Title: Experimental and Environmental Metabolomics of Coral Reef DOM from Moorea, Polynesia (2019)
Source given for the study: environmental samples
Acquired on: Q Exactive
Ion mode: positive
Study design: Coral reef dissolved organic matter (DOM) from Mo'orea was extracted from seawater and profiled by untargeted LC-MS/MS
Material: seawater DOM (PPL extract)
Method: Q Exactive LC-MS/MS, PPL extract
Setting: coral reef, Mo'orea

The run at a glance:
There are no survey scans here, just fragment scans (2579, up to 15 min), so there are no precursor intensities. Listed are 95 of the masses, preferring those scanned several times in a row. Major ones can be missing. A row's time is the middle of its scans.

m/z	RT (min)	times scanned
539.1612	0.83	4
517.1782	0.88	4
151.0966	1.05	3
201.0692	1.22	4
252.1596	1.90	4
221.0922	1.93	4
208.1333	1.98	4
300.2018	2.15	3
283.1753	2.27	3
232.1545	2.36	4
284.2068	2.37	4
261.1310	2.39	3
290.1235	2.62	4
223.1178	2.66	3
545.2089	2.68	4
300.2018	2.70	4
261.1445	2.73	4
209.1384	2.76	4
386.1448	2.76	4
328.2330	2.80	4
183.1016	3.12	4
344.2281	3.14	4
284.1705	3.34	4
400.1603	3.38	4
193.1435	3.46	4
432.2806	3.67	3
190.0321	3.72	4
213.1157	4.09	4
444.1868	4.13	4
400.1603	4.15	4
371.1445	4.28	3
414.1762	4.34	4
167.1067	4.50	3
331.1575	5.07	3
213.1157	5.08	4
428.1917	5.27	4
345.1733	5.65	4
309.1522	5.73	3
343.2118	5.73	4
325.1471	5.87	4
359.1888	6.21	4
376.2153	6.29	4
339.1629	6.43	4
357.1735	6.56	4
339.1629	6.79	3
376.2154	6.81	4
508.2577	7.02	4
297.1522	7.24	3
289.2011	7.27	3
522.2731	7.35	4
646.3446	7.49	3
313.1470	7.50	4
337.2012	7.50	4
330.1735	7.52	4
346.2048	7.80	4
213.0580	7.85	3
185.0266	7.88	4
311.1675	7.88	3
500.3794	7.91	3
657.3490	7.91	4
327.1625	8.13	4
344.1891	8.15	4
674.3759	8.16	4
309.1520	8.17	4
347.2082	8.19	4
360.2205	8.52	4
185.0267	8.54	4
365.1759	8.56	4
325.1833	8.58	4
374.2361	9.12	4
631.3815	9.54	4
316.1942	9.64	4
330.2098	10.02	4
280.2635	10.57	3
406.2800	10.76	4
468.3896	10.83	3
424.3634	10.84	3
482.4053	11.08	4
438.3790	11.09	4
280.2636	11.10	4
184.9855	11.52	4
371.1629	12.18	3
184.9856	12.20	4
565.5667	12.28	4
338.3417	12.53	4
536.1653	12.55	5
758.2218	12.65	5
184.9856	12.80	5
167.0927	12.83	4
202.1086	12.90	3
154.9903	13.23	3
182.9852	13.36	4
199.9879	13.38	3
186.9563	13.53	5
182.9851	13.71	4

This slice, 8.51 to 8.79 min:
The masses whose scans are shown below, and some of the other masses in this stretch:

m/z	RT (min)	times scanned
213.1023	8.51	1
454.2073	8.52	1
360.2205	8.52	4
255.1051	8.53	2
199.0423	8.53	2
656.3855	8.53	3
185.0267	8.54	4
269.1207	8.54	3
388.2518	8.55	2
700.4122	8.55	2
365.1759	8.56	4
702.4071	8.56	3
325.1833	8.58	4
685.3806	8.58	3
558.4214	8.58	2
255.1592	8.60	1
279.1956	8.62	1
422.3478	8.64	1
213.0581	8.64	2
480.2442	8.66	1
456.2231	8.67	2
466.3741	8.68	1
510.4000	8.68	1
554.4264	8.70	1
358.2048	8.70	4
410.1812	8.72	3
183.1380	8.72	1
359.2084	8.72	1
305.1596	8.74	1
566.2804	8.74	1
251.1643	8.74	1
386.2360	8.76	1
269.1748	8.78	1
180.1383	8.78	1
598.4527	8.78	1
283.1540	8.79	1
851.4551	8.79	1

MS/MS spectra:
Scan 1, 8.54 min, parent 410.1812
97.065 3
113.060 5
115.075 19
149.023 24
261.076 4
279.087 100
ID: C20H28NO8+; most likely C20H24O8 as [M+NH4]+. No structure assigned. Estimated probability 0.83.
Assigned peaks: 113.060 C6H9O2+; 115.075 C6H11O2+; 149.023 C8H5O3+; 261.076 C14H13O5+; 279.087 C14H15O6+

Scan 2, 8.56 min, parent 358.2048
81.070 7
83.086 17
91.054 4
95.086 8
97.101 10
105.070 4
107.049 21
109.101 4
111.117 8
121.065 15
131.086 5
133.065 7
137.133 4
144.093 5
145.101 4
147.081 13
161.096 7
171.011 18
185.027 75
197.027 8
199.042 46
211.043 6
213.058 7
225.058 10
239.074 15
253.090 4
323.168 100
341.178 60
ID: C18H32NO4S+; most likely C18H28O4S as [M+NH4]+. No structure assigned. Estimated probability 0.93.
Assigned peaks: 81.070 C6H9+; 83.086 C6H11+; 91.054 C7H7+; 95.086 C7H11+; 97.101 C7H13+; 105.070 C8H9+; 107.049 C7H7O+; 109.101 C8H13+; 111.117 C8H15+; 121.065 C8H9O+; 131.086 C10H11+; 133.065 C9H9O+; 145.101 C11H13+; 147.081 C10H11O+; 161.096 C11H13O+; 171.011 C7H7O3S+; 185.027 C8H9O3S+; 199.042 C9H11O3S+; 213.058 C10H13O3S+; 323.168 C18H27O3S+ (H2O + NH3 lost); 341.178 C18H29O4S+ (NH3 lost)

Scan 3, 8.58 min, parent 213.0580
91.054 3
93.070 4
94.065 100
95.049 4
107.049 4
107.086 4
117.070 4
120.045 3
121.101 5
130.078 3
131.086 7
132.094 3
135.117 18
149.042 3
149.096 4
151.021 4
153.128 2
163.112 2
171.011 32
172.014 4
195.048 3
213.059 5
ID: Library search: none. No confident formula. Mass differences fit C3H6 to 171.011. Fragments with one fitting formula: 131.086 C10H11+.

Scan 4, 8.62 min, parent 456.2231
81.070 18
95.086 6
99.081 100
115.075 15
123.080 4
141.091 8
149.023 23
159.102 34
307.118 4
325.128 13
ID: C22H34NO9+; most likely C22H30O9 as [M+NH4]+. No structure assigned. Estimated probability 0.98.
Assigned peaks: 81.070 C6H9+; 95.086 C7H11+; 99.081 C6H11O+; 115.075 C6H11O2+; 123.080 C8H11O+; 141.091 C8H13O2+; 149.023 C8H5O3+; 159.102 C8H15O3+; 325.128 C16H21O7+

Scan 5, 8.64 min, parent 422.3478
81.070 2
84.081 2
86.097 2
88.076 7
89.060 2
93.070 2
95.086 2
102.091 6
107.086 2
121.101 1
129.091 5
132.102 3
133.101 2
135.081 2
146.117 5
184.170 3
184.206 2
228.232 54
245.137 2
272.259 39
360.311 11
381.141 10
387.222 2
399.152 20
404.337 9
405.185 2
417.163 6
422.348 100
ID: C22H48NO6+; most likely C22H47NO6 as [M+H]+. No structure assigned. Estimated probability 0.72.
Assigned peaks: 88.076 C4H10NO+; 95.086 C7H11+; 102.091 C5H12NO+; 129.091 C7H13O2+; 132.102 C6H14NO2+; 146.117 C7H16NO2+; 184.170 C11H22NO+; 228.232 C14H30NO+; 272.259 C16H34NO2+; 360.311 C20H42NO4+ (C2H6O2 lost); 404.337 C22H46NO5+ (H2O lost); 422.348 precursor

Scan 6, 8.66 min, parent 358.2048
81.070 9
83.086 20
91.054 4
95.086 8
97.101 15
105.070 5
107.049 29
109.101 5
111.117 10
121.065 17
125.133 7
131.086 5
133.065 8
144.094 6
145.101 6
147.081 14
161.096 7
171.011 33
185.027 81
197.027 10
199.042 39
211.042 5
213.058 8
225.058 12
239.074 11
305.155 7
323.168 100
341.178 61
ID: C18H32NO4S+; most likely C18H28O4S as [M+NH4]+. No structure assigned. Estimated probability 0.93.
Assigned peaks: 81.070 C6H9+; 83.086 C6H11+; 91.054 C7H7+; 95.086 C7H11+; 97.101 C7H13+; 105.070 C8H9+; 107.049 C7H7O+; 109.101 C8H13+; 111.117 C8H15+; 121.065 C8H9O+; 125.133 C9H17+; 131.086 C10H11+; 133.065 C9H9O+; 145.101 C11H13+; 147.081 C10H11O+; 161.096 C11H13O+; 171.011 C7H7O3S+; 185.027 C8H9O3S+; 199.042 C9H11O3S+; 213.058 C10H13O3S+; 323.168 C18H27O3S+ (H2O + NH3 lost); 341.178 C18H29O4S+ (NH3 lost)

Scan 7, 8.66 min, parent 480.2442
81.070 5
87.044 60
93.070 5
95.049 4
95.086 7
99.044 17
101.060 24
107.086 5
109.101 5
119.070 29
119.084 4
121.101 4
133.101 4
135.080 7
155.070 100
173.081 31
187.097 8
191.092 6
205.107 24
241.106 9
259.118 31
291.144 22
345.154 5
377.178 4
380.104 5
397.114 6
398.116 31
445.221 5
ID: C21H38NO11+; most likely C21H34O11 as [M+NH4]+. No structure assigned. Estimated probability 0.95.
Assigned peaks: 81.070 C6H9+; 87.044 C4H7O2+; 93.070 C7H9+; 95.049 C6H7O+; 95.086 C7H11+; 99.044 C5H7O2+; 101.060 C5H9O2+; 107.086 C8H11+; 109.101 C8H13+; 119.070 C5H11O3+; 121.101 C9H13+; 133.101 C10H13+; 135.080 C9H11O+; 155.070 C8H11O3+; 173.081 C8H13O4+; 187.097 C9H15O4+; 191.092 C8H15O5+; 205.107 C9H17O5+; 259.118 C12H19O6+; 291.144 C13H23O7+; 345.154 C16H25O8+
Ranked candidates for C21H34O11 [M+NH4]+: COC(=O)CC(C)OC(=O)CC(C)OC(=O)CC(C)OC(=O)CC(C)OC(=O)CC(C)O (in silico), p=18%; none of these, p=82%

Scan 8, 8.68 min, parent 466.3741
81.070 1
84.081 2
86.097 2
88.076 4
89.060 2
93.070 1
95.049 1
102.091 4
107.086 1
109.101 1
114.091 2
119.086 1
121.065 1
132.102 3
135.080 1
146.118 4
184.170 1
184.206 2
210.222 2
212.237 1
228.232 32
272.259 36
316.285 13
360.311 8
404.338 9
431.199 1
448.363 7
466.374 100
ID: Ion formula probably C24H52NO7+. Estimated probability 0.51.
Assigned peaks: 84.081 C5H10N+; 86.097 C5H12N+; 88.076 C4H10NO+; 102.091 C5H12NO+; 114.091 C6H12NO+; 132.102 C6H14NO2+; 146.118 C7H16NO2+; 184.206 C12H26N+; 210.222 C14H28N+; 228.232 C14H30NO+; 272.259 C16H34NO2+; 316.285 C18H38NO3+; 360.311 C20H42NO4+; 404.338 C22H46NO5+ (C2H6O2 lost); 448.363 C24H50NO6+ (H2O lost); 466.374 precursor

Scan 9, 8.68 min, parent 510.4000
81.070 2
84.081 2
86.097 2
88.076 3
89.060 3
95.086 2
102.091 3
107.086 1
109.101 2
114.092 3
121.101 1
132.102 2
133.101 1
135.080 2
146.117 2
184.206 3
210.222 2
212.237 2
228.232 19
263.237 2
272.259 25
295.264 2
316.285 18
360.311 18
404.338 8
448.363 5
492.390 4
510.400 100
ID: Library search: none. Tentative formulas, best first: C26H56NO8+, score 0.86. If right, neutral C26H55NO8, [M+H]+. If C26H56NO8+: peaks explained: 492.390 C26H54NO7+, 448.363 C24H50NO6+, 404.338 C22H46NO5+, 360.311 C20H42NO4+, 316.285 C18H38NO3+, 272.259 C16H34NO2+, 263.237 C18H31O+, 228.232 C14H30NO+, 212.237 C14H30N+, 210.222 C14H28N+, 184.206 C12H26N+, 146.117 C7H16NO2+, 135.080 C9H11O+, 133.101 C10H13+, 132.102 C6H14NO2+, 121.101 C9H13+, 114.092 C6H12NO+, 109.101 C8H13+, 107.086 C8H11+, 102.091 C5H12NO+, 95.086 C7H11+, 89.060 C4H9O2+, 88.076 C4H10NO+, 86.097 C5H12N+, 84.081 C5H10N+, 81.070 C6H9+. Mass differences fit H2O to 492.390.

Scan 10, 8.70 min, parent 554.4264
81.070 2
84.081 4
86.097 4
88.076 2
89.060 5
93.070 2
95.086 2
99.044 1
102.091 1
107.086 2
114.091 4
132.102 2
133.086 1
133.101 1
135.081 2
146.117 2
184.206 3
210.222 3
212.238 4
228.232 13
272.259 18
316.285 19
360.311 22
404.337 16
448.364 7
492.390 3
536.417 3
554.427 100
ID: C28H60NO9+; most likely C28H59NO9 as [M+H]+. No structure assigned. Estimated probability 0.76.
Assigned peaks: 81.070 C6H9+; 84.081 C5H10N+; 86.097 C5H12N+; 88.076 C4H10NO+; 89.060 C4H9O2+; 93.070 C7H9+; 95.086 C7H11+; 99.044 C5H7O2+; 102.091 C5H12NO+; 107.086 C8H11+; 114.091 C6H12NO+; 132.102 C6H14NO2+; 133.086 C6H13O3+; 133.101 C10H13+; 135.081 C9H11O+; 146.117 C7H16NO2+; 184.206 C12H26N+; 210.222 C14H28N+; 212.238 C14H30N+; 228.232 C14H30NO+; 272.259 C16H34NO2+; 316.285 C18H38NO3+; 360.311 C20H42NO4+; 404.337 C22H46NO5+; 448.364 C24H50NO6+; 492.390 C26H54NO7+ (C2H6O2 lost); 536.417 C28H58NO8+ (H2O lost); 554.427 precursor
Ranked candidates for C28H59NO9 [M+H]+: CCCCCCCCCCN(CCOCCOCCOCCO)CCOCCOCCOCCOCCO (in silico), p=21%; none of these, p=79%

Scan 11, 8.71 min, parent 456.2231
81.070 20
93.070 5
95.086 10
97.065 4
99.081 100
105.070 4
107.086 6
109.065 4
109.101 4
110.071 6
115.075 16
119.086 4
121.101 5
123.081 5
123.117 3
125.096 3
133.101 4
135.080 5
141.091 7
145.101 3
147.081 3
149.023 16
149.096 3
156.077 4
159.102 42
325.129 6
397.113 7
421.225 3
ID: C22H34NO9+; most likely C22H30O9 as [M+NH4]+. No structure assigned. Estimated probability 0.94.
Assigned peaks: 81.070 C6H9+; 93.070 C7H9+; 95.086 C7H11+; 99.081 C6H11O+; 107.086 C8H11+; 109.101 C8H13+; 115.075 C6H11O2+; 121.101 C9H13+; 123.081 C8H11O+; 133.101 C10H13+; 135.080 C9H11O+; 141.091 C8H13O2+; 149.023 C8H5O3+; 159.102 C8H15O3+; 325.129 C16H21O7+

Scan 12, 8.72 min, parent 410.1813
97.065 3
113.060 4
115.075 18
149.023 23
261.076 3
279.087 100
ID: Ion formula probably C20H28NO8+. Estimated probability 0.83.
Assigned peaks: 115.075 C6H11O2+; 149.023 C8H5O3+; 279.087 C14H15O6+

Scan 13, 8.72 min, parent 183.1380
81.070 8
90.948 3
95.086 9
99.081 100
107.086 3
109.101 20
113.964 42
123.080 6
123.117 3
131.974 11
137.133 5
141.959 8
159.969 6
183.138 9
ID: Ion formula C11H19O2+; adduct and structure open. Estimated probability 0.99.
Assigned peaks: 81.070 C6H9+; 95.086 C7H11+ (C4H8O2 lost); 99.081 C6H11O+ (C5H8O lost); 109.101 C8H13+ (C3H6O2 lost); 123.080 C8H11O+ (C3H8O lost); 137.133 C10H17+ (CH2O2 lost); 183.138 precursor

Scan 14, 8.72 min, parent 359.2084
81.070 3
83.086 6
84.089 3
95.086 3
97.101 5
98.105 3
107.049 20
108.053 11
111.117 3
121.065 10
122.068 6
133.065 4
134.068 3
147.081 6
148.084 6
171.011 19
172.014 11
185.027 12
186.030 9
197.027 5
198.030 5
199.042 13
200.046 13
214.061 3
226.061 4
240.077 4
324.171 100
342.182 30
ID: Ion formula probably C18H32NO4S+. The selected precursor is its M+1 isotope peak.

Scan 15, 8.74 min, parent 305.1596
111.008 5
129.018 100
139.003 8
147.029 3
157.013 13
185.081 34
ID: [M+H]+ of C14H24O7; a weak lead is 5-butoxy-3-butoxycarbonyl-3-hydroxy-5-oxopentanoic acid, CCCCOC(=O)CC(O)(CC(=O)O)C(=O)OCCCC or something close to it. Estimated probability 0.52. Likely class: Carboxylic acids and derivatives.
Assigned peaks: 111.008 C5H3O3+; 129.018 C5H5O4+; 157.013 C6H5O5+; 185.081 C9H13O4+
Ranked candidates for C14H24O7 [M+H]+: 5-butoxy-3-butoxycarbonyl-3-hydroxy-5-oxopentanoic acid, CCCCOC(=O)CC(O)(CC(=O)O)C(=O)OCCCC, p=31%; 1,3-Dibutyl citrate, CCCCOC(=O)CC(O)(CC(=O)OCCCC)C(=O)O, p=22%; CCCCOC(=O)CC(O)(CC(=O)OCC)C(=O)OCC, p=3%; none of these, p=44%

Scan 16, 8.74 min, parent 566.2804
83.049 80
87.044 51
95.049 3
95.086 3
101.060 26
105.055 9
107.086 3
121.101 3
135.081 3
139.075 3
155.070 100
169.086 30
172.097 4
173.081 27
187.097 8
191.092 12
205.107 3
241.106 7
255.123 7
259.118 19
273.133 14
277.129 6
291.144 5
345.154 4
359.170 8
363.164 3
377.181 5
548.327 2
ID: C25H44NO13+; most likely C25H40O13 as [M+NH4]+. No structure assigned. Estimated probability 1.00.
Assigned peaks: 83.049 C5H7O+; 87.044 C4H7O2+; 101.060 C5H9O2+; 105.055 C4H9O3+; 155.070 C8H11O3+; 169.086 C9H13O3+; 173.081 C8H13O4+; 187.097 C9H15O4+; 191.092 C8H15O5+; 241.106 C12H17O5+; 255.123 C13H19O5+; 259.118 C12H19O6+; 273.133 C13H21O6+; 277.129 C12H21O7+; 291.144 C13H23O7+; 345.154 C16H25O8+; 359.170 C17H27O8+; 377.181 C17H29O9+

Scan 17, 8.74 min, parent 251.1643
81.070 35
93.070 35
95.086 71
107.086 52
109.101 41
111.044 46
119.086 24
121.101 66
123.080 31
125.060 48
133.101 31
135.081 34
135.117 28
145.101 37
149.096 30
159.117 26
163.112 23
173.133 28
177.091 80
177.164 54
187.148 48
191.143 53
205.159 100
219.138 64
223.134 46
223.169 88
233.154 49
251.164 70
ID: Ion formula C15H23O3+; adduct and structure open. Estimated probability 1.00.
Assigned peaks: 81.070 C6H9+; 93.070 C7H9+; 95.086 C7H11+; 107.086 C8H11+; 109.101 C8H13+; 111.044 C6H7O2+; 119.086 C9H11+; 121.101 C9H13+; 123.080 C8H11O+; 125.060 C7H9O2+; 133.101 C10H13+; 135.081 C9H11O+; 135.117 C10H15+; 145.101 C11H13+; 149.096 C10H13O+; 159.117 C12H15+ (C3H8O3 lost); 163.112 C11H15O+ (C4H8O2 lost); 173.133 C13H17+ (C2H6O3 lost); 177.091 C11H13O2+ (C4H10O lost); 177.164 C13H21+ (C2H2O3 lost); 187.148 C14H19+ (CH2O2 + H2O lost); 191.143 C13H19O+ (C2H4O2 lost); 205.159 C14H21O+ (CH2O2 lost); 219.138 C14H19O2+ (CH4O lost); 223.134 C13H19O3+ (C2H4 lost); 223.169 C14H23O2+ (CO lost); 233.154 C15H21O2+ (H2O lost); 251.164 precursor

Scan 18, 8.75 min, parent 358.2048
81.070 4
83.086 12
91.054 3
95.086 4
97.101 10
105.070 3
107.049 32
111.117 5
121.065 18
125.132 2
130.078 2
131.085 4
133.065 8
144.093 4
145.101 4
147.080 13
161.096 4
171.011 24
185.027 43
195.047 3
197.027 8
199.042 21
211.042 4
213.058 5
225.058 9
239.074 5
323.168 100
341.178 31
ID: C18H32NO4S+; most likely C18H28O4S as [M+NH4]+. No structure assigned. Estimated probability 0.93.
Assigned peaks: 83.086 C6H11+; 97.101 C7H13+; 107.049 C7H7O+; 111.117 C8H15+; 121.065 C8H9O+; 133.065 C9H9O+; 145.101 C11H13+; 147.080 C10H11O+; 171.011 C7H7O3S+; 185.027 C8H9O3S+; 199.042 C9H11O3S+; 213.058 C10H13O3S+; 323.168 C18H27O3S+ (H2O + NH3 lost); 341.178 C18H29O4S+ (NH3 lost)

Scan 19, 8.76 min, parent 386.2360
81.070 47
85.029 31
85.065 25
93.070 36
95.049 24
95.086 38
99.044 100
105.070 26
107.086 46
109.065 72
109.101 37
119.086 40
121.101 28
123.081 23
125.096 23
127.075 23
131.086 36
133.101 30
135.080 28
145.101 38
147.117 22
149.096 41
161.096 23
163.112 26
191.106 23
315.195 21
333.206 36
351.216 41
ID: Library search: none. Tentative formulas, best first: C20H36NO4S+, score 0.86. If C20H36NO4S+: fragment formulas: 191.106 C12H15O2+, 163.112 C11H15O+, 161.096 C11H13O+, 149.096 C10H13O+, 147.117 C11H15+, 145.101 C11H13+, 135.080 C9H11O+, 133.101 C10H13+, 131.086 C10H11+, 127.075 C7H11O2+, 125.096 C8H13O+, 123.081 C8H11O+, 121.101 C9H13+, 119.086 C9H11+, 109.101 C8H13+, 109.065 C7H9O+, 107.086 C8H11+, 105.070 C8H9+, 99.044 C5H7O2+, 95.086 C7H11+, 95.049 C6H7O+, 93.070 C7H9+, 85.065 C5H9O+, 85.029 C4H5O2+, 81.070 C6H9+.

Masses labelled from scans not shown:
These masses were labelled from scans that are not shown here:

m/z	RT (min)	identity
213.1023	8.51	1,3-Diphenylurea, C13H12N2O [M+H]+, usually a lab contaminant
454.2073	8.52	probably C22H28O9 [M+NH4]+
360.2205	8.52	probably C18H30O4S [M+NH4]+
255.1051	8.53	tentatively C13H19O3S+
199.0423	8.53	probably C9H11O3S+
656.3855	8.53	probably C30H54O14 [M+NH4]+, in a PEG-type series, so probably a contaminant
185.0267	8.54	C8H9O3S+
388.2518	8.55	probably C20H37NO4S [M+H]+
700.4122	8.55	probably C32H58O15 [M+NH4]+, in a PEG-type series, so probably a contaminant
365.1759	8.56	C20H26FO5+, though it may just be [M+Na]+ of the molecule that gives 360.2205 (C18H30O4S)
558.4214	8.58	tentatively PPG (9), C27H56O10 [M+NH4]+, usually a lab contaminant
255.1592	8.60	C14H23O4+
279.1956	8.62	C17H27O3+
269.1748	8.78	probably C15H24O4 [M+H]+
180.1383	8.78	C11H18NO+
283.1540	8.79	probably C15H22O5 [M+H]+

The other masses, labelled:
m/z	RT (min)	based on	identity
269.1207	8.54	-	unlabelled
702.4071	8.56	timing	probably [2M+NH4]+ of the molecule that gives 360.2205 (C18H30O4S)
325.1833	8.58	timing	probably [M+H-H2O]+ of the molecule that gives 360.2205 (C18H30O4S)
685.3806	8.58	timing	probably [2M+H]+ of the molecule that gives 360.2205 (C18H30O4S)
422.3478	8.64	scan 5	probably C22H47NO6 [M+H]+, in a PEG-type series, so probably a contaminant
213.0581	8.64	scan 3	unlabelled
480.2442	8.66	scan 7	probably C21H34O11 [M+NH4]+
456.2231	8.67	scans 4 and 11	probably C22H30O9 [M+NH4]+
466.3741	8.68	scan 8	tentatively C24H52NO7+, in a PEG-type series, so probably a contaminant
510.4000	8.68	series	probably an ethoxylated polymer, in a series 44.026 Da apart in neutral mass
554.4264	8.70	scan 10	probably C28H59NO9 [M+H]+, in a PEG-type series, so probably a contaminant
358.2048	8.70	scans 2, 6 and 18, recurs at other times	probably C18H28O4S [M+NH4]+ (perhaps background, or a peak's tail)
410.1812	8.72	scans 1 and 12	probably C20H24O8 [M+NH4]+
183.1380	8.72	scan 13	C11H19O2+
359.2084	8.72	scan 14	perhaps an isotope peak of C18H32NO4S+
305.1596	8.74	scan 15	tentatively 5-butoxy-3-butoxycarbonyl-3-hydroxy-5-oxopentanoic acid or an isomer, C14H24O7 [M+H]+
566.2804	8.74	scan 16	probably C25H40O13 [M+NH4]+
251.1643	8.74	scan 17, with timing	probably [M+H-H2O]+ of the molecule that gives 269.1748 (C15H24O4)
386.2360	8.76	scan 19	unlabelled
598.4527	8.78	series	probably an ethoxylated polymer, in a series 44.026 Da apart in neutral mass
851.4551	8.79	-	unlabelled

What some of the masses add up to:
- At 8.52 min, 4 masses probably come from one molecule, C18H30O4S: 360.2205 [M+NH4]+, 325.1833 [M+H-H2O]+, 685.3806 [2M+H]+ and 702.4071 [2M+NH4]+.
- At 8.78 min, 2 masses probably come from one molecule, C15H24O4: 269.1748 [M+H]+ and 251.1643 [M+H-H2O]+.